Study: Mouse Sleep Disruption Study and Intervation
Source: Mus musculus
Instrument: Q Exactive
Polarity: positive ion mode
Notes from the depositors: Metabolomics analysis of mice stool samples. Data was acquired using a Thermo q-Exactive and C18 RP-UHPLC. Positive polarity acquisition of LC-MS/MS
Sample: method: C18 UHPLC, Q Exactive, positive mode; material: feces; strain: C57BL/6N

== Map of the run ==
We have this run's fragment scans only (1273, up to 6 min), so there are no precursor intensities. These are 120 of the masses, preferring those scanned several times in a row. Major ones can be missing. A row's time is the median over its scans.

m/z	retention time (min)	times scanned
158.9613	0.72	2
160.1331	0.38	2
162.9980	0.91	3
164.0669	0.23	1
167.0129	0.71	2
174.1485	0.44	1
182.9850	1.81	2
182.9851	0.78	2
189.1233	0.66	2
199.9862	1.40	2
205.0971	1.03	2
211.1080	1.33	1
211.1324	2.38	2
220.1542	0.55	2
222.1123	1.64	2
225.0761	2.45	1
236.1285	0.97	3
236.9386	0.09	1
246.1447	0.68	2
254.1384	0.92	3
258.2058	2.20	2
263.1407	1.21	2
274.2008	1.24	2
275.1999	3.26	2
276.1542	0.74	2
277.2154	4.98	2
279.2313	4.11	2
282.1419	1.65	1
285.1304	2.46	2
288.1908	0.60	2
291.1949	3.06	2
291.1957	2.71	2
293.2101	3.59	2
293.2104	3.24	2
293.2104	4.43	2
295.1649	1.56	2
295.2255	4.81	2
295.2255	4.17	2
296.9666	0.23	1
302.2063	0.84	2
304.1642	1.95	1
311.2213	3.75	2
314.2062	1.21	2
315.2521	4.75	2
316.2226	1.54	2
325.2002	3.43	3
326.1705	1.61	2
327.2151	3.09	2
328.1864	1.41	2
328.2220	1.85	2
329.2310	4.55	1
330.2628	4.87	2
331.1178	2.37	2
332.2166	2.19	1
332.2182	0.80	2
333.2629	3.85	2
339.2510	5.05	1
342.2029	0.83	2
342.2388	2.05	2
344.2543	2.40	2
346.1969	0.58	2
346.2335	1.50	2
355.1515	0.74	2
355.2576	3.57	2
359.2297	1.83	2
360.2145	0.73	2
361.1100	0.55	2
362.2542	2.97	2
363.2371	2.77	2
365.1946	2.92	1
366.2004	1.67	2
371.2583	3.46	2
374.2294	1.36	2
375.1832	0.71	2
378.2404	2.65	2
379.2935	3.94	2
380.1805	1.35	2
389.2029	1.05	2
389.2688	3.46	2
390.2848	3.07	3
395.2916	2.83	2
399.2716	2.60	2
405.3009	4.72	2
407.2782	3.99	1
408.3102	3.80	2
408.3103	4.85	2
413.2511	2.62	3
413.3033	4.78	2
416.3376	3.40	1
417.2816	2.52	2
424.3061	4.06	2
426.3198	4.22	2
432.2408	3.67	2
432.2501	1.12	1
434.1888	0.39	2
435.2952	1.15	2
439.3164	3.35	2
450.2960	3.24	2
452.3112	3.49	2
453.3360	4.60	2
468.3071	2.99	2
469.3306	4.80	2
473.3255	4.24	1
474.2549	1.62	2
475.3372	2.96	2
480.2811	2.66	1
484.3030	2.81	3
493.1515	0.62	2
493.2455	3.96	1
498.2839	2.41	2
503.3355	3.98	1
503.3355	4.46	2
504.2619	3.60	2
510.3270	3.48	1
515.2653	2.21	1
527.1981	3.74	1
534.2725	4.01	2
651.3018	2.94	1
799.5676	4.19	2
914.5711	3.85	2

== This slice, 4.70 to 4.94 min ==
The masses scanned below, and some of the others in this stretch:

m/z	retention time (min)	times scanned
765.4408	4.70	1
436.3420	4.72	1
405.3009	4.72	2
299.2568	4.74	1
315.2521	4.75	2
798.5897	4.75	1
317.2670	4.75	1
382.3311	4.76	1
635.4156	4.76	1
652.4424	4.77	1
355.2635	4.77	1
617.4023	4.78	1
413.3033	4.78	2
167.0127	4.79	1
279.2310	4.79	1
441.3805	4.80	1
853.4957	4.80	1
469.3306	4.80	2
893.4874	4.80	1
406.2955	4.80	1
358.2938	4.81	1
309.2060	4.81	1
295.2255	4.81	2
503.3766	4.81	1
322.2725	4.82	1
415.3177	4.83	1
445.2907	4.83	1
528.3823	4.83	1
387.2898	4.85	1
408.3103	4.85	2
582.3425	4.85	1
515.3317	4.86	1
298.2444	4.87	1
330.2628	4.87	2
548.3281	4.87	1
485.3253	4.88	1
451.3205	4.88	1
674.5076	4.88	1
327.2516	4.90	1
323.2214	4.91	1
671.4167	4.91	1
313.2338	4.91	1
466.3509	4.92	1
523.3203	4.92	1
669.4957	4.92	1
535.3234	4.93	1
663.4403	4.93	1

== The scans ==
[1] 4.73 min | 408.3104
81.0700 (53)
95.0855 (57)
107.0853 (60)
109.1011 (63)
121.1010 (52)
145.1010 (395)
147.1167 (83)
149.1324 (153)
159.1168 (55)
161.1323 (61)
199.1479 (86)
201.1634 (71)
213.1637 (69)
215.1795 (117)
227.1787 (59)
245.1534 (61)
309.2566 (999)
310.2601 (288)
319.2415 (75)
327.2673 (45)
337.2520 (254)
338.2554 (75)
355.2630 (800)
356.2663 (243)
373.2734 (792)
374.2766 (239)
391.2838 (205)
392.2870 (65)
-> [M+NH4]+ of C24H38O4. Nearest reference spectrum 12-Ketolithocholic acid, C12CCC(C(C)CCC(=O)O)C1(C)C(=O)CC1C2CCC2CC(O)CCC21C; the fit is partial, so an isomer is as likely. Class: Lipids and lipid-like molecules > Steroids and steroid derivatives.
Peaks:
81.0700 C6H9+
95.0855 C7H11+
107.0853 C8H11+
109.1011 C8H13+
145.1010 C11H13+
147.1167 C11H15+
149.1324 C11H17+
159.1168 C12H15+
161.1323 C12H17+
199.1479 C15H19+
201.1634 C15H21+
213.1637 C16H21+
215.1795 C16H23+
309.2566 C23H33+
337.2520 C24H33O+
355.2630 C24H35O2+ loss of 2 H2O + NH3
373.2734 C24H37O3+ loss of H2O + NH3
391.2838 C24H39O4+ loss of NH3

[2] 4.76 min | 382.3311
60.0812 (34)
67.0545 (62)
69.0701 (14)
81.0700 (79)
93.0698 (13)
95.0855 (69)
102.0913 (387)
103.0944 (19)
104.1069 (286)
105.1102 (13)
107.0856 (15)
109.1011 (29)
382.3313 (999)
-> Ion formula C23H44NO3+; adduct and structure open. Estimated probability 1.00. Likely class: Fatty Acyls.
Peaks:
60.0812 C3H10N+
67.0545 C5H7+
81.0700 C6H9+
95.0855 C7H11+
102.0913 C5H12NO+
104.1069 C5H14NO+
109.1011 C8H13+
382.3313 C23H44NO3+ (precursor)

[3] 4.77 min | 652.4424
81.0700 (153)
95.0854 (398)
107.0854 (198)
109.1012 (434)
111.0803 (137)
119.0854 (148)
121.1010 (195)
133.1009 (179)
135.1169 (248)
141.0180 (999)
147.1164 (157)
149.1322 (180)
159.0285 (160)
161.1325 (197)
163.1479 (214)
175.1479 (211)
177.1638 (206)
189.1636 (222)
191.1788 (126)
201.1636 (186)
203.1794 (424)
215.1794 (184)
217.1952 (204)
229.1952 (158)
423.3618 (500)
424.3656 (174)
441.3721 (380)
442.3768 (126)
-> Ion C36H62NO9+, likely [M+NH4]+ of C36H58O9; structure open. Estimated probability 0.96.
Peaks:
81.0700 C6H9+
95.0854 C7H11+
107.0854 C8H11+
109.1012 C8H13+
111.0803 C7H11O+
119.0854 C9H11+
133.1009 C10H13+
135.1169 C10H15+
141.0180 C6H5O4+
147.1164 C11H15+
149.1322 C11H17+
159.0285 C6H7O5+
161.1325 C12H17+
163.1479 C12H19+
175.1479 C13H19+
177.1638 C13H21+
189.1636 C14H21+
191.1788 C14H23+
201.1636 C15H21+
203.1794 C15H23+
215.1794 C16H23+
217.1952 C16H25+
229.1952 C17H25+
423.3618 C30H47O+
441.3721 C30H49O2+

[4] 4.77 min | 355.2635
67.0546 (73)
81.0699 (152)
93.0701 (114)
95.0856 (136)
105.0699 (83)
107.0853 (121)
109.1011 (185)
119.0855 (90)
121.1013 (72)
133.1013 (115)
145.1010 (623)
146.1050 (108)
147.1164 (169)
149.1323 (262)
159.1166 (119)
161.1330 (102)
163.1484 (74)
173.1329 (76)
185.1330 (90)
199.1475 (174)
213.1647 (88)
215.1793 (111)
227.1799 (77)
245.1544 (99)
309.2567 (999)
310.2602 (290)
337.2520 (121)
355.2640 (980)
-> Comes out with scan 1, and together they fit one molecule, C24H38O4, as [M+NH4]+ there and [M+H-2H2O]+ here. So this ion is probably C24H35O2+.
Peaks:
67.0546 C5H7+
81.0699 C6H9+
93.0701 C7H9+
95.0856 C7H11+
105.0699 C8H9+
107.0853 C8H11+
109.1011 C8H13+
119.0855 C9H11+
133.1013 C10H13+
145.1010 C11H13+
147.1164 C11H15+
149.1323 C11H17+
159.1166 C12H15+
161.1330 C12H17+
163.1484 C12H19+
173.1329 C13H17+
185.1330 C14H17+
199.1475 C15H19+
213.1647 C16H21+
215.1793 C16H23+
227.1799 C17H23+
245.1544 C16H21O2+
309.2567 C23H33+ loss of CH2O2
337.2520 C24H33O+ loss of H2O
355.2640 C24H35O2+ (precursor)

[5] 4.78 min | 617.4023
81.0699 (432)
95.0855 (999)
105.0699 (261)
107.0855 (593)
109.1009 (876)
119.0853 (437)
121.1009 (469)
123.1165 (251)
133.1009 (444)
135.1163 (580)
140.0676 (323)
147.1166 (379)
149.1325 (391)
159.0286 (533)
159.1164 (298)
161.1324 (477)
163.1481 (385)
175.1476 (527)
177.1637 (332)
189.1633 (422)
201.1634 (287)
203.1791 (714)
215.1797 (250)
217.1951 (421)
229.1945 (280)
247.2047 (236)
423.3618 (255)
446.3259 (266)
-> Appears at about the same time as scan 3, and together they fit one molecule, C36H58O9, as [M+NH4]+ there and [M+H-H2O]+ here. So this ion is probably C36H57O8+.
Peaks:
81.0699 C6H9+
95.0855 C7H11+
105.0699 C8H9+
107.0855 C8H11+
109.1009 C8H13+
119.0853 C9H11+
123.1165 C9H15+
133.1009 C10H13+
135.1163 C10H15+
147.1166 C11H15+
149.1325 C11H17+
159.0286 C6H7O5+
159.1164 C12H15+
161.1324 C12H17+
163.1481 C12H19+
175.1476 C13H19+
177.1637 C13H21+
189.1633 C14H21+
201.1634 C15H21+
203.1791 C15H23+
215.1797 C16H23+
217.1951 C16H25+
229.1945 C17H25+
247.2047 C17H27O+
423.3618 C30H47O+

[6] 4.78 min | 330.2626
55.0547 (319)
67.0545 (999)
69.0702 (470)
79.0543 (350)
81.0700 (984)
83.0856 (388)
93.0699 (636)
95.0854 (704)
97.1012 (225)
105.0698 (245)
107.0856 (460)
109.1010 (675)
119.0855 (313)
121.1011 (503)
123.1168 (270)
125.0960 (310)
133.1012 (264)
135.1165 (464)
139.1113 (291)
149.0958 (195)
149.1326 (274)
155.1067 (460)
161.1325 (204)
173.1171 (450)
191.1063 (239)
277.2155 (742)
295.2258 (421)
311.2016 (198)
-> Ion C18H36NO4+, likely [M+NH4]+ of C18H32O4; structure open. Estimated probability 0.97.
Peaks:
55.0547 C4H7+
67.0545 C5H7+
69.0702 C5H9+
79.0543 C6H7+
81.0700 C6H9+
83.0856 C6H11+
93.0699 C7H9+
95.0854 C7H11+
97.1012 C7H13+
105.0698 C8H9+
107.0856 C8H11+
109.1010 C8H13+
119.0855 C9H11+
123.1168 C9H15+
125.0960 C8H13O+
133.1012 C10H13+
135.1165 C10H15+
139.1113 C9H15O+
149.0958 C10H13O+
149.1326 C11H17+
155.1067 C9H15O2+
161.1325 C12H17+
173.1171 C9H17O3+
277.2155 C18H29O2+ loss of 2 H2O + NH3
295.2258 C18H31O3+ loss of H2O + NH3

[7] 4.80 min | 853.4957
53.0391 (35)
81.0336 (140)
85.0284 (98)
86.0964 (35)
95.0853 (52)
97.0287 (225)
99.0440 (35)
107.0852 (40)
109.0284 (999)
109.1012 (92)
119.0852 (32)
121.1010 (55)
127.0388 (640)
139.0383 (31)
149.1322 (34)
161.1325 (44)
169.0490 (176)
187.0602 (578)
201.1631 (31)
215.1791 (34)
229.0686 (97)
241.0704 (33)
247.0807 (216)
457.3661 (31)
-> Ion C45H73O15+, likely [M+H]+ of C45H72O15; structure open. Estimated probability 0.95.
Peaks:
81.0336 C5H5O+
85.0284 C4H5O2+
95.0853 C7H11+
97.0287 C5H5O2+
107.0852 C8H11+
109.0284 C6H5O2+
109.1012 C8H13+
127.0388 C6H7O3+
161.1325 C12H17+
169.0490 C8H9O4+
187.0602 C8H11O5+
247.0807 C10H15O7+

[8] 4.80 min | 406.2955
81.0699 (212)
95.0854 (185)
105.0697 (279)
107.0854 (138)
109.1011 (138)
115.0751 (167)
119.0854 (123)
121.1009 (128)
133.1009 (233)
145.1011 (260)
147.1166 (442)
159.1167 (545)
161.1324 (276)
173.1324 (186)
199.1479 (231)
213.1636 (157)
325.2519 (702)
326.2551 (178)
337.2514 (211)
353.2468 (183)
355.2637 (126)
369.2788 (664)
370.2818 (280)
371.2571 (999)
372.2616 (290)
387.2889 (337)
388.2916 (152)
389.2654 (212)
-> Tentative composition C24H40NO4+. Estimated probability 0.53.
Peaks:
81.0699 C6H9+
95.0854 C7H11+
105.0697 C8H9+
107.0854 C8H11+
109.1011 C8H13+
115.0751 C6H11O2+
119.0854 C9H11+
133.1009 C10H13+
145.1011 C11H13+
147.1166 C11H15+
159.1167 C12H15+
161.1324 C12H17+
173.1324 C13H17+
199.1479 C15H19+
213.1636 C16H21+
325.2519 C23H33O+
353.2468 C24H33O2+ loss of 2 H2O + NH3
371.2571 C24H35O3+ loss of H2O + NH3

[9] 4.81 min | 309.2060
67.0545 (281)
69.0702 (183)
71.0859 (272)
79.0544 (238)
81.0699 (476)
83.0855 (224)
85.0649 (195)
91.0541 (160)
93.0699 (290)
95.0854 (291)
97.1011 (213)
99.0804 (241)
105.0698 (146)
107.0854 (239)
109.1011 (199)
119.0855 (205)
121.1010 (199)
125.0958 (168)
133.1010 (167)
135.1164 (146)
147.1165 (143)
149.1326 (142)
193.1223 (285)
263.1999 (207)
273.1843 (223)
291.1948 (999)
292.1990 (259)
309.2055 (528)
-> Tentatively the lipid FA 18:4;O2 (C18H28O4, [M+H]+). Estimated probability 0.57.
Peaks:
67.0545 C5H7+
69.0702 C5H9+
71.0859 C5H11+
79.0544 C6H7+
81.0699 C6H9+
83.0855 C6H11+
85.0649 C5H9O+
91.0541 C7H7+
93.0699 C7H9+
95.0854 C7H11+
97.1011 C7H13+
99.0804 C6H11O+
105.0698 C8H9+
107.0854 C8H11+
109.1011 C8H13+
119.0855 C9H11+
125.0958 C8H13O+
133.1010 C10H13+
135.1164 C10H15+
147.1165 C11H15+
149.1326 C11H17+
193.1223 C12H17O2+
263.1999 C17H27O2+ loss of CH2O2
273.1843 C18H25O2+ loss of 2 H2O
291.1948 C18H27O3+ loss of H2O
309.2055 C18H29O4+ (precursor)

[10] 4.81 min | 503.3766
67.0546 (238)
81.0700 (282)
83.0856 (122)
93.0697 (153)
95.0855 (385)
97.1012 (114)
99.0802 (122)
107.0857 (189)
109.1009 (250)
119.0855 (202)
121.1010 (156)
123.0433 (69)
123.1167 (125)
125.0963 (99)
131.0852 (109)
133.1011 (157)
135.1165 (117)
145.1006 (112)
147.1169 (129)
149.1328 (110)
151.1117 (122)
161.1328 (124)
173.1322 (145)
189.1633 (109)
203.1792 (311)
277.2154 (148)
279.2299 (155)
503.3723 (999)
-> Ion formula C31H51O5+; adduct and structure open. Estimated probability 0.97.
Peaks:
67.0546 C5H7+
81.0700 C6H9+
83.0856 C6H11+
93.0697 C7H9+
95.0855 C7H11+
97.1012 C7H13+
99.0802 C6H11O+
107.0857 C8H11+
109.1009 C8H13+
119.0855 C9H11+
123.0433 C7H7O2+
123.1167 C9H15+
125.0963 C8H13O+
131.0852 C10H11+
133.1011 C10H13+
135.1165 C10H15+
145.1006 C11H13+
147.1169 C11H15+
149.1328 C11H17+
151.1117 C10H15O+
161.1328 C12H17+
173.1322 C13H17+
189.1633 C14H21+
203.1792 C15H23+
277.2154 C18H29O2+
279.2299 C18H31O2+
503.3723 C31H51O5+ (precursor)

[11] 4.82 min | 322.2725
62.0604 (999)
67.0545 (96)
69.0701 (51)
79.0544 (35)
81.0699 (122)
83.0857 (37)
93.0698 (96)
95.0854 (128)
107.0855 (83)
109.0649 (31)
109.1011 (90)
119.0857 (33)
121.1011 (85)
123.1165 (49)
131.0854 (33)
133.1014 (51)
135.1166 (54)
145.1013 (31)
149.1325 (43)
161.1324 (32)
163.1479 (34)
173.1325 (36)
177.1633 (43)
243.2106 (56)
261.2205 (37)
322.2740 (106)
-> Tentatively the lipid NAE 18:3 (C20H35NO2, [M+H]+). Estimated probability 0.97.
Peaks:
62.0604 C2H8NO+
67.0545 C5H7+
69.0701 C5H9+
81.0699 C6H9+
93.0698 C7H9+
95.0854 C7H11+
107.0855 C8H11+
109.1011 C8H13+
123.1165 C9H15+
133.1014 C10H13+
135.1166 C10H15+
149.1325 C11H17+
177.1633 C13H21+
243.2106 C18H27+
322.2740 C20H36NO2+ (precursor)

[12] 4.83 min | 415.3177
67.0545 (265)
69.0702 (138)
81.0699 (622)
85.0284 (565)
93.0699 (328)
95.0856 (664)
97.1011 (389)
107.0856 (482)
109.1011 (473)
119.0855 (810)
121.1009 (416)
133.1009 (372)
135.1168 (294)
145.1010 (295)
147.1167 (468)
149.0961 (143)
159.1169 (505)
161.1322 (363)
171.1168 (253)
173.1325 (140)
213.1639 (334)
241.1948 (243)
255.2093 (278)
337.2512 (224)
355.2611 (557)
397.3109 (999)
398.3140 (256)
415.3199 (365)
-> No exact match. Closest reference: Muricholic acid, CC(CCC(=O)O)C1CCC2C3C(O)C(O)C4CC(O)CCC4(C)C3CCC12C ([M+H-2H2O]+ 373.2737), shifted by +42.0470 (+C3H6). (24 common, 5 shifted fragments) Ion formula C27H43O3+. The scaffold is a hypothesis.
Peaks:
67.0545 C5H7+
81.0699 C6H9+
93.0699 C7H9+
95.0856 C7H11+
97.1011 C7H13+
107.0856 C8H11+
109.1011 C8H13+
119.0855 C9H11+
133.1009 C10H13+
135.1168 C10H15+
145.1010 C11H13+
147.1167 C11H15+
159.1169 C12H15+
161.1322 C12H17+
173.1325 C13H17+
213.1639 C16H21+
241.1948 C18H25+
255.2093 C19H27+
337.2512 C24H33O+
355.2611 C24H35O2+ loss of C3H8O
415.3199 C27H43O3+ (precursor)

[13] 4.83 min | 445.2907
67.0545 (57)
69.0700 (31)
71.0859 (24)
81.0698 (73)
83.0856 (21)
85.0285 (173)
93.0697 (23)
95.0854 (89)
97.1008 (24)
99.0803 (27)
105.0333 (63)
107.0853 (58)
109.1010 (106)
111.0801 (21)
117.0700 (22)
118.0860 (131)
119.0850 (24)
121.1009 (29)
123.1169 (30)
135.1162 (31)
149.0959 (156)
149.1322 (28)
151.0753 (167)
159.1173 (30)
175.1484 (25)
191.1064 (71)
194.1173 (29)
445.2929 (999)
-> Fragments with one fitting formula: 159.1173 C12H15+, 149.1322 C11H17+, 135.1162 C10H15+, 123.1169 C9H15+, 119.0850 C9H11+, 118.0860 C5H12NO2+, 117.0700 C9H9+, 109.1010 C8H13+, 107.0853 C8H11+, 97.1008 C7H13+, 95.0854 C7H11+, 93.0697 C7H9+, 85.0285 C4H5O2+, 83.0856 C6H11+, 81.0698 C6H9+, 71.0859 C5H11+, 69.0700 C5H9+, 67.0545 C5H7+. Tentative formulas, best first: C22H41N2O7+, score 0.21. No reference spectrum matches.

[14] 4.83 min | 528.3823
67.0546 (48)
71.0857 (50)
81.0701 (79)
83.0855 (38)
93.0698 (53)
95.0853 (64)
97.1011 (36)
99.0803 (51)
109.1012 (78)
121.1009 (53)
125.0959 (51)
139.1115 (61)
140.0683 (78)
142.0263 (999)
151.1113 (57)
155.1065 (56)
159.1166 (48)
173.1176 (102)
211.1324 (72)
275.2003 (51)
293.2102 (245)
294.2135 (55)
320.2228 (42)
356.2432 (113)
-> Fragments with one fitting formula: 173.1176 C9H17O3+, 109.1012 C8H13+, 95.0853 C7H11+, 93.0698 C7H9+, 81.0701 C6H9+, 71.0857 C5H11+. No formula scored well. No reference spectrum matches.

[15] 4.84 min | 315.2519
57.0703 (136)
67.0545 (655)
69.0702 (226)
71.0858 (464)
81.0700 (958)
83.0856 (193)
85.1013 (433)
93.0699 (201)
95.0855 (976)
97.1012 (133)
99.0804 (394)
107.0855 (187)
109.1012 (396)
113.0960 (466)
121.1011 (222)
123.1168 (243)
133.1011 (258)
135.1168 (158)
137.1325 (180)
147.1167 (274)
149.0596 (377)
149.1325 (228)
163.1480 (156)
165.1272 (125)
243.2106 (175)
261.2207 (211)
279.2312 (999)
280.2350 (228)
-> Ion C18H35O4+, likely [M+H]+ of C18H34O4; structure open. Estimated probability 0.93. Likely class: Fatty Acyls.
Peaks:
57.0703 C4H9+
67.0545 C5H7+
69.0702 C5H9+
71.0858 C5H11+
81.0700 C6H9+
83.0856 C6H11+
85.1013 C6H13+
93.0699 C7H9+
95.0855 C7H11+
97.1012 C7H13+
99.0804 C6H11O+
107.0855 C8H11+
109.1012 C8H13+
113.0960 C7H13O+
123.1168 C9H15+
133.1011 C10H13+
135.1168 C10H15+
137.1325 C10H17+
147.1167 C11H15+
149.1325 C11H17+
163.1480 C12H19+
165.1272 C11H17O+
243.2106 C18H27+
261.2207 C18H29O+ loss of 3 H2O
279.2312 C18H31O2+ loss of 2 H2O

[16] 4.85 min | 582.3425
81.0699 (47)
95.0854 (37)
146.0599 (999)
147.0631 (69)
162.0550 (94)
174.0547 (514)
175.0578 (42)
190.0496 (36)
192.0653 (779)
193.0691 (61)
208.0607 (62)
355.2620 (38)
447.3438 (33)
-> Ion C34H48NO7+, likely [M+H]+ of C34H47NO7; structure open. Estimated probability 0.95. Likely class: Steroids and steroid derivatives.
Chance of each structure for C34H47NO7 [M+H]+:
CC(CCC(=O)O)C1CCC2C3C(O)CC4CC(OC(=O)CC5C(=O)Nc6ccccc65)CCC4(C)C3CC(O)C12C (in silico) 0.17
other 0.83
Peaks:
81.0699 C6H9+
146.0599 C9H8NO+
162.0550 C9H8NO2+
174.0547 C10H8NO2+
192.0653 C10H10NO3+
208.0607 C10H10NO4+

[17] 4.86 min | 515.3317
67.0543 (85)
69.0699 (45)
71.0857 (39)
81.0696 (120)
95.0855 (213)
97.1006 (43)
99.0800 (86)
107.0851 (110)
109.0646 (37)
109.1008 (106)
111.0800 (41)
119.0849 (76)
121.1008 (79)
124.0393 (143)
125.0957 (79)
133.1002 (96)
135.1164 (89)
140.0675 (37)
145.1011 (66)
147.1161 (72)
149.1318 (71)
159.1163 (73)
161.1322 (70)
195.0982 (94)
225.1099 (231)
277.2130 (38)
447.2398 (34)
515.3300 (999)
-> Fragments with one fitting formula: 161.1322 C12H17+, 159.1163 C12H15+, 149.1318 C11H17+, 147.1161 C11H15+, 145.1011 C11H13+, 135.1164 C10H15+, 119.0849 C9H11+, 109.1008 C8H13+, 107.0851 C8H11+, 97.1006 C7H13+, 95.0855 C7H11+, 81.0696 C6H9+, 71.0857 C5H11+, 69.0699 C5H9+, 67.0543 C5H7+. No formula scored well. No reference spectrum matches.

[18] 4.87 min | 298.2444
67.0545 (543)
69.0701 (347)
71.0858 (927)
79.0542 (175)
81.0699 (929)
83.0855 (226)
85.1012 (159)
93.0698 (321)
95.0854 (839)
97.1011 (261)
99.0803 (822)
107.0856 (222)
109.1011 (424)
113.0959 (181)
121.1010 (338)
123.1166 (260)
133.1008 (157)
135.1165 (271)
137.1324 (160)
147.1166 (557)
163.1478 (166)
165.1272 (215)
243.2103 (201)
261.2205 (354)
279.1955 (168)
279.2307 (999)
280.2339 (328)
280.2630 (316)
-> Tentative composition C18H33O3+. The selected precursor is its M+1 isotope peak. Estimated probability 0.71.

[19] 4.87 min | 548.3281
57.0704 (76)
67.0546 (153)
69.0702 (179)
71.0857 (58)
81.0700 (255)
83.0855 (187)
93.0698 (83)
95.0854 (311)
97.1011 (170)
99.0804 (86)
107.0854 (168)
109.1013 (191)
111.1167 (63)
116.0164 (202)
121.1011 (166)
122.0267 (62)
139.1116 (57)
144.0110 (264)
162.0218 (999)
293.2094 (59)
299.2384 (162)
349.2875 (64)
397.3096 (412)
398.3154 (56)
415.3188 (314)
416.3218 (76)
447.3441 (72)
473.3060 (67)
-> Tentative composition C27H50NO8S+. This scan alone may not settle the call. Estimated probability 0.53.
Peaks:
57.0704 C4H9+
67.0546 C5H7+
69.0702 C5H9+
71.0857 C5H11+
81.0700 C6H9+
83.0855 C6H11+
93.0698 C7H9+
95.0854 C7H11+
97.1011 C7H13+
99.0804 C6H11O+
107.0854 C8H11+
109.1013 C8H13+
111.1167 C8H15+
139.1116 C9H15O+
162.0218 C5H8NO3S+
293.2094 C18H29O3+
349.2875 C26H37+

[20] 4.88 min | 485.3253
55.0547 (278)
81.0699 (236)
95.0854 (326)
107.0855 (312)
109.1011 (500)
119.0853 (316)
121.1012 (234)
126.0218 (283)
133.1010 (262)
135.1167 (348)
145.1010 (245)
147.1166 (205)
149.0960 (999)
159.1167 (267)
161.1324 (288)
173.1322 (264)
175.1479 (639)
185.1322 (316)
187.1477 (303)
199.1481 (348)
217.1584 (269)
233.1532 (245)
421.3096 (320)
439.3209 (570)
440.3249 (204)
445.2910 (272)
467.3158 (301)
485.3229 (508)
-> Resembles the [M+H]+ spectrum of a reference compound (C=C(C)C1CCC2(C(=O)O)CCC3(C)C(CCC4C5(C)CCC(=O)C(C)(C)C5C(O)CC43C)C12, m/z 471.3469); the precursor differs by +O -H2. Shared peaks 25, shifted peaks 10. That gives C30H44O5 ([M+H]+). Treat the relationship as a lead only.
Peaks:
81.0699 C6H9+
95.0854 C7H11+
107.0855 C8H11+
109.1011 C8H13+
119.0853 C9H11+
133.1010 C10H13+
135.1167 C10H15+
145.1010 C11H13+
147.1166 C11H15+
149.0960 C10H13O+
159.1167 C12H15+
161.1324 C12H17+
173.1322 C13H17+
175.1479 C13H19+
185.1322 C14H17+
187.1477 C14H19+
199.1481 C15H19+
217.1584 C15H21O+
233.1532 C15H21O2+
421.3096 C29H41O2+ loss of CH2O2 + H2O
467.3158 C30H43O4+ loss of H2O
485.3229 C30H45O5+ (precursor)

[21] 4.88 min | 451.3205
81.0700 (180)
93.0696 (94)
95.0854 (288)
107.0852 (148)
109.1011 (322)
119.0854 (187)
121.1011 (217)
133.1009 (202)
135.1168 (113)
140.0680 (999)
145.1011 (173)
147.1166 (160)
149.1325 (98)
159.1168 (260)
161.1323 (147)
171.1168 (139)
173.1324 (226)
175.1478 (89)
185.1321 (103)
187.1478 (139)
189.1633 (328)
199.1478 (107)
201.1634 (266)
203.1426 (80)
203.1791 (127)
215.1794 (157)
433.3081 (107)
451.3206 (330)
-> Ion formula C30H43O3+; adduct and structure open. Estimated probability 1.00.
Peaks:
81.0700 C6H9+
93.0696 C7H9+
95.0854 C7H11+
107.0852 C8H11+
109.1011 C8H13+
119.0854 C9H11+
133.1009 C10H13+
135.1168 C10H15+
145.1011 C11H13+
147.1166 C11H15+
149.1325 C11H17+
159.1168 C12H15+
161.1323 C12H17+
171.1168 C13H15+
173.1324 C13H17+
175.1478 C13H19+
185.1321 C14H17+
187.1478 C14H19+
189.1633 C14H21+
199.1478 C15H19+
201.1634 C15H21+
203.1426 C14H19O+
203.1791 C15H23+
215.1794 C16H23+
433.3081 C30H41O2+ loss of H2O
451.3206 C30H43O3+ (precursor)

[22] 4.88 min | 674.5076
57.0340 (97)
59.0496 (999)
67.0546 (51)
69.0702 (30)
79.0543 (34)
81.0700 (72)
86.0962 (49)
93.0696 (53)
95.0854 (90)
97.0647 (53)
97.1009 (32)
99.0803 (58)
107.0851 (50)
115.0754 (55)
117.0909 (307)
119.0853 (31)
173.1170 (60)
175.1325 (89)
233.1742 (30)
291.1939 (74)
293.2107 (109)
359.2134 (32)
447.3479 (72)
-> [M+NH4]+ of C33H68O12, probably PPG (11), CC(O)COC(C)COC(C)COC(C)COC(C)COC(C)COC(C)COC(C)COC(C)COC(C)COC(C)CO. Estimated probability 0.87. Likely class: Organooxygen compounds.
Chance of each structure for C33H68O12 [M+NH4]+:
PPG (11), CC(O)COC(C)COC(C)COC(C)COC(C)COC(C)COC(C)COC(C)COC(C)COC(C)COC(C)CO 0.87
other 0.13
Peaks:
57.0340 C3H5O+
59.0496 C3H7O+
67.0546 C5H7+
81.0700 C6H9+
93.0696 C7H9+
95.0854 C7H11+
97.0647 C6H9O+
99.0803 C6H11O+
107.0851 C8H11+
115.0754 C6H11O2+
117.0909 C6H13O2+
173.1170 C9H17O3+
175.1325 C9H19O3+
291.1939 C18H27O3+
293.2107 C18H29O3+

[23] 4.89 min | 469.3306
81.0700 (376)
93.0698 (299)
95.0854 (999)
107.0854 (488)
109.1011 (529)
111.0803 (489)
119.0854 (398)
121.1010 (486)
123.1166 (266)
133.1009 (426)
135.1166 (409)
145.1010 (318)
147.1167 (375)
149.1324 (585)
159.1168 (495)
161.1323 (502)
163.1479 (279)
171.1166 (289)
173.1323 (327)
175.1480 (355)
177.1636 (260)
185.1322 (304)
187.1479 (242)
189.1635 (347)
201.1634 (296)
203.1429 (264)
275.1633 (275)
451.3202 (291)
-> Ion formula C30H45O4+; adduct and structure open. Estimated probability 1.00. Likely class: Prenol lipids.
Peaks:
81.0700 C6H9+
93.0698 C7H9+
95.0854 C7H11+
107.0854 C8H11+
109.1011 C8H13+
111.0803 C7H11O+
119.0854 C9H11+
123.1166 C9H15+
133.1009 C10H13+
135.1166 C10H15+
145.1010 C11H13+
147.1167 C11H15+
149.1324 C11H17+
159.1168 C12H15+
161.1323 C12H17+
163.1479 C12H19+
171.1166 C13H15+
173.1323 C13H17+
175.1480 C13H19+
177.1636 C13H21+
185.1322 C14H17+
187.1479 C14H19+
189.1635 C14H21+
201.1634 C15H21+
203.1429 C14H19O+
275.1633 C17H23O3+
451.3202 C30H43O3+ loss of H2O

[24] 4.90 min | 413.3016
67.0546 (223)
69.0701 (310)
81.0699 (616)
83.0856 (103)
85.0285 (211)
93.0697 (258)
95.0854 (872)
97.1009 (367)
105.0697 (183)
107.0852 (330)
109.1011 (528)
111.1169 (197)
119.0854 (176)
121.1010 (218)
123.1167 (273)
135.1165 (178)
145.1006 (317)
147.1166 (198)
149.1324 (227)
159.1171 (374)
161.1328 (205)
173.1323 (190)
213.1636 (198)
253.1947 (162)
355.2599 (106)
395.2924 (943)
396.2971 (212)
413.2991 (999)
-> Losses from the precursor: H2O to 395.2924. Fragments with one fitting formula: 173.1323 C13H17+, 161.1328 C12H17+, 159.1171 C12H15+, 149.1324 C11H17+, 147.1166 C11H15+, 145.1006 C11H13+, 135.1165 C10H15+, 123.1167 C9H15+, 119.0854 C9H11+, 111.1169 C8H15+, 109.1011 C8H13+, 107.0852 C8H11+, 105.0697 C8H9+, 97.1009 C7H13+, 95.0854 C7H11+, 93.0697 C7H9+, 85.0285 C4H5O2+, 83.0856 C6H11+, 81.0699 C6H9+, 69.0701 C5H9+, 67.0546 C5H7+. Tentative formulas, best first: C22H41N2O5+, score 0.45; C27H41O3+, score 0.34; C25H42NaO3+, score 0.17. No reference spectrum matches. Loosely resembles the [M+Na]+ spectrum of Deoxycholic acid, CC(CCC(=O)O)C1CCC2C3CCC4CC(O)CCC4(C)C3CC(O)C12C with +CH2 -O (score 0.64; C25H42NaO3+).

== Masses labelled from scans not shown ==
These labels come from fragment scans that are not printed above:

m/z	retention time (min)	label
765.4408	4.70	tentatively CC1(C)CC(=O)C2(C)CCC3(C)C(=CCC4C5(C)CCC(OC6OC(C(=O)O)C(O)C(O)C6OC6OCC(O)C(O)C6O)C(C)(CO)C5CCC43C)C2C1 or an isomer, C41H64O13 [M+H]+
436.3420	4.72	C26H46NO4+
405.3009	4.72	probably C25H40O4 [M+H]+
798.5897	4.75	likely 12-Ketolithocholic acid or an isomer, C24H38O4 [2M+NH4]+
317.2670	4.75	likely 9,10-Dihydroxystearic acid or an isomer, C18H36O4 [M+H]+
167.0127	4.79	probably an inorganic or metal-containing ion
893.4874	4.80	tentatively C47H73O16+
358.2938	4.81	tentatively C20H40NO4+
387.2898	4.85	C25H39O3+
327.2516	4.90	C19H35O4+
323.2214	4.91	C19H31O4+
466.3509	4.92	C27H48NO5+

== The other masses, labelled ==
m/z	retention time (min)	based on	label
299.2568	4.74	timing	probably [M+H-H2O]+ of the molecule that gives 317.2670 (likely 9,10-Dihydroxystearic acid or an isomer)
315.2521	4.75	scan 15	probably C18H34O4 [M+H]+
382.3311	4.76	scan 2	C23H44NO3+
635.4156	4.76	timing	probably [M+H]+ of the molecule that gives 652.4424 (C36H58O9)
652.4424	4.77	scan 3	probably C36H58O9 [M+NH4]+
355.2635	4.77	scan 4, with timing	probably [M+H-2H2O]+ of the molecule that gives 798.5897 (likely 12-Ketolithocholic acid or an isomer)
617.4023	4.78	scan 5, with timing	probably [M+H-H2O]+ of the molecule that gives 652.4424 (C36H58O9)
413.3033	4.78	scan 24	not assigned
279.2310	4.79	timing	probably [M+H-2H2O]+ of the molecule that gives 315.2521 (C18H34O4)
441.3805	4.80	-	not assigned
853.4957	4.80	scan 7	probably C45H72O15 [M+H]+
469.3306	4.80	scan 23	C30H45O4+
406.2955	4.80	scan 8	tentatively C24H40NO4+
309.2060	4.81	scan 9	tentatively FA 18:4;O2, C18H28O4 [M+H]+
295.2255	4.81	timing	probably [M+H-H2O]+ of the molecule that gives 330.2628 (C18H32O4)
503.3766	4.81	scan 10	C31H51O5+
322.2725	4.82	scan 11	tentatively NAE 18:3, C20H35NO2 [M+H]+
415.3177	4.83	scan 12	C27H43O3+
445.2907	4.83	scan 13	not assigned
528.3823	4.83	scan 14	not assigned
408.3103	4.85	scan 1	tentatively 12-Ketolithocholic acid or an isomer, C24H38O4 [M+NH4]+
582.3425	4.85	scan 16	probably C34H47NO7 [M+H]+
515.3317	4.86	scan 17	not assigned
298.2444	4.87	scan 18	perhaps an isotope peak of C18H33O3+
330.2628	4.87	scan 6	probably C18H32O4 [M+NH4]+
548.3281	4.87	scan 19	tentatively C27H50NO8S+
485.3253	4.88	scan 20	probably C30H44O5 [M+H]+
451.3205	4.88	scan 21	C30H43O3+
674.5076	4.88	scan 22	likely PPG (11), C33H68O12 [M+NH4]+, usually a lab contaminant
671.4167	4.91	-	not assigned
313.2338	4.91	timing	probably [M+H]+ of the molecule that gives 330.2628 (C18H32O4)
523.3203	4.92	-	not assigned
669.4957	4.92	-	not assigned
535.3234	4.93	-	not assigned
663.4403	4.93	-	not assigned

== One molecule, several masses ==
- At 4.75 min, 2 masses probably come from one molecule, C18H34O4: 315.2521 [M+H]+ and 279.2310 [M+H-2H2O]+.
- At 4.75 min, 2 masses probably come from one molecule, likely 12-Ketolithocholic acid or an isomer (C24H38O4): 798.5897 [2M+NH4]+ and 355.2635 [M+H-2H2O]+.
- At 4.75 min, 2 masses probably come from one molecule, likely 9,10-Dihydroxystearic acid or an isomer (C18H36O4): 317.2670 [M+H]+ and 299.2568 [M+H-H2O]+.
- At 4.77 min, 3 masses probably come from one molecule, C36H58O9: 652.4424 [M+NH4]+, 635.4156 [M+H]+ and 617.4023 [M+H-H2O]+.
- At 4.87 min, 3 masses probably come from one molecule, C18H32O4: 330.2628 [M+NH4]+, 313.2338 [M+H]+ and 295.2255 [M+H-H2O]+.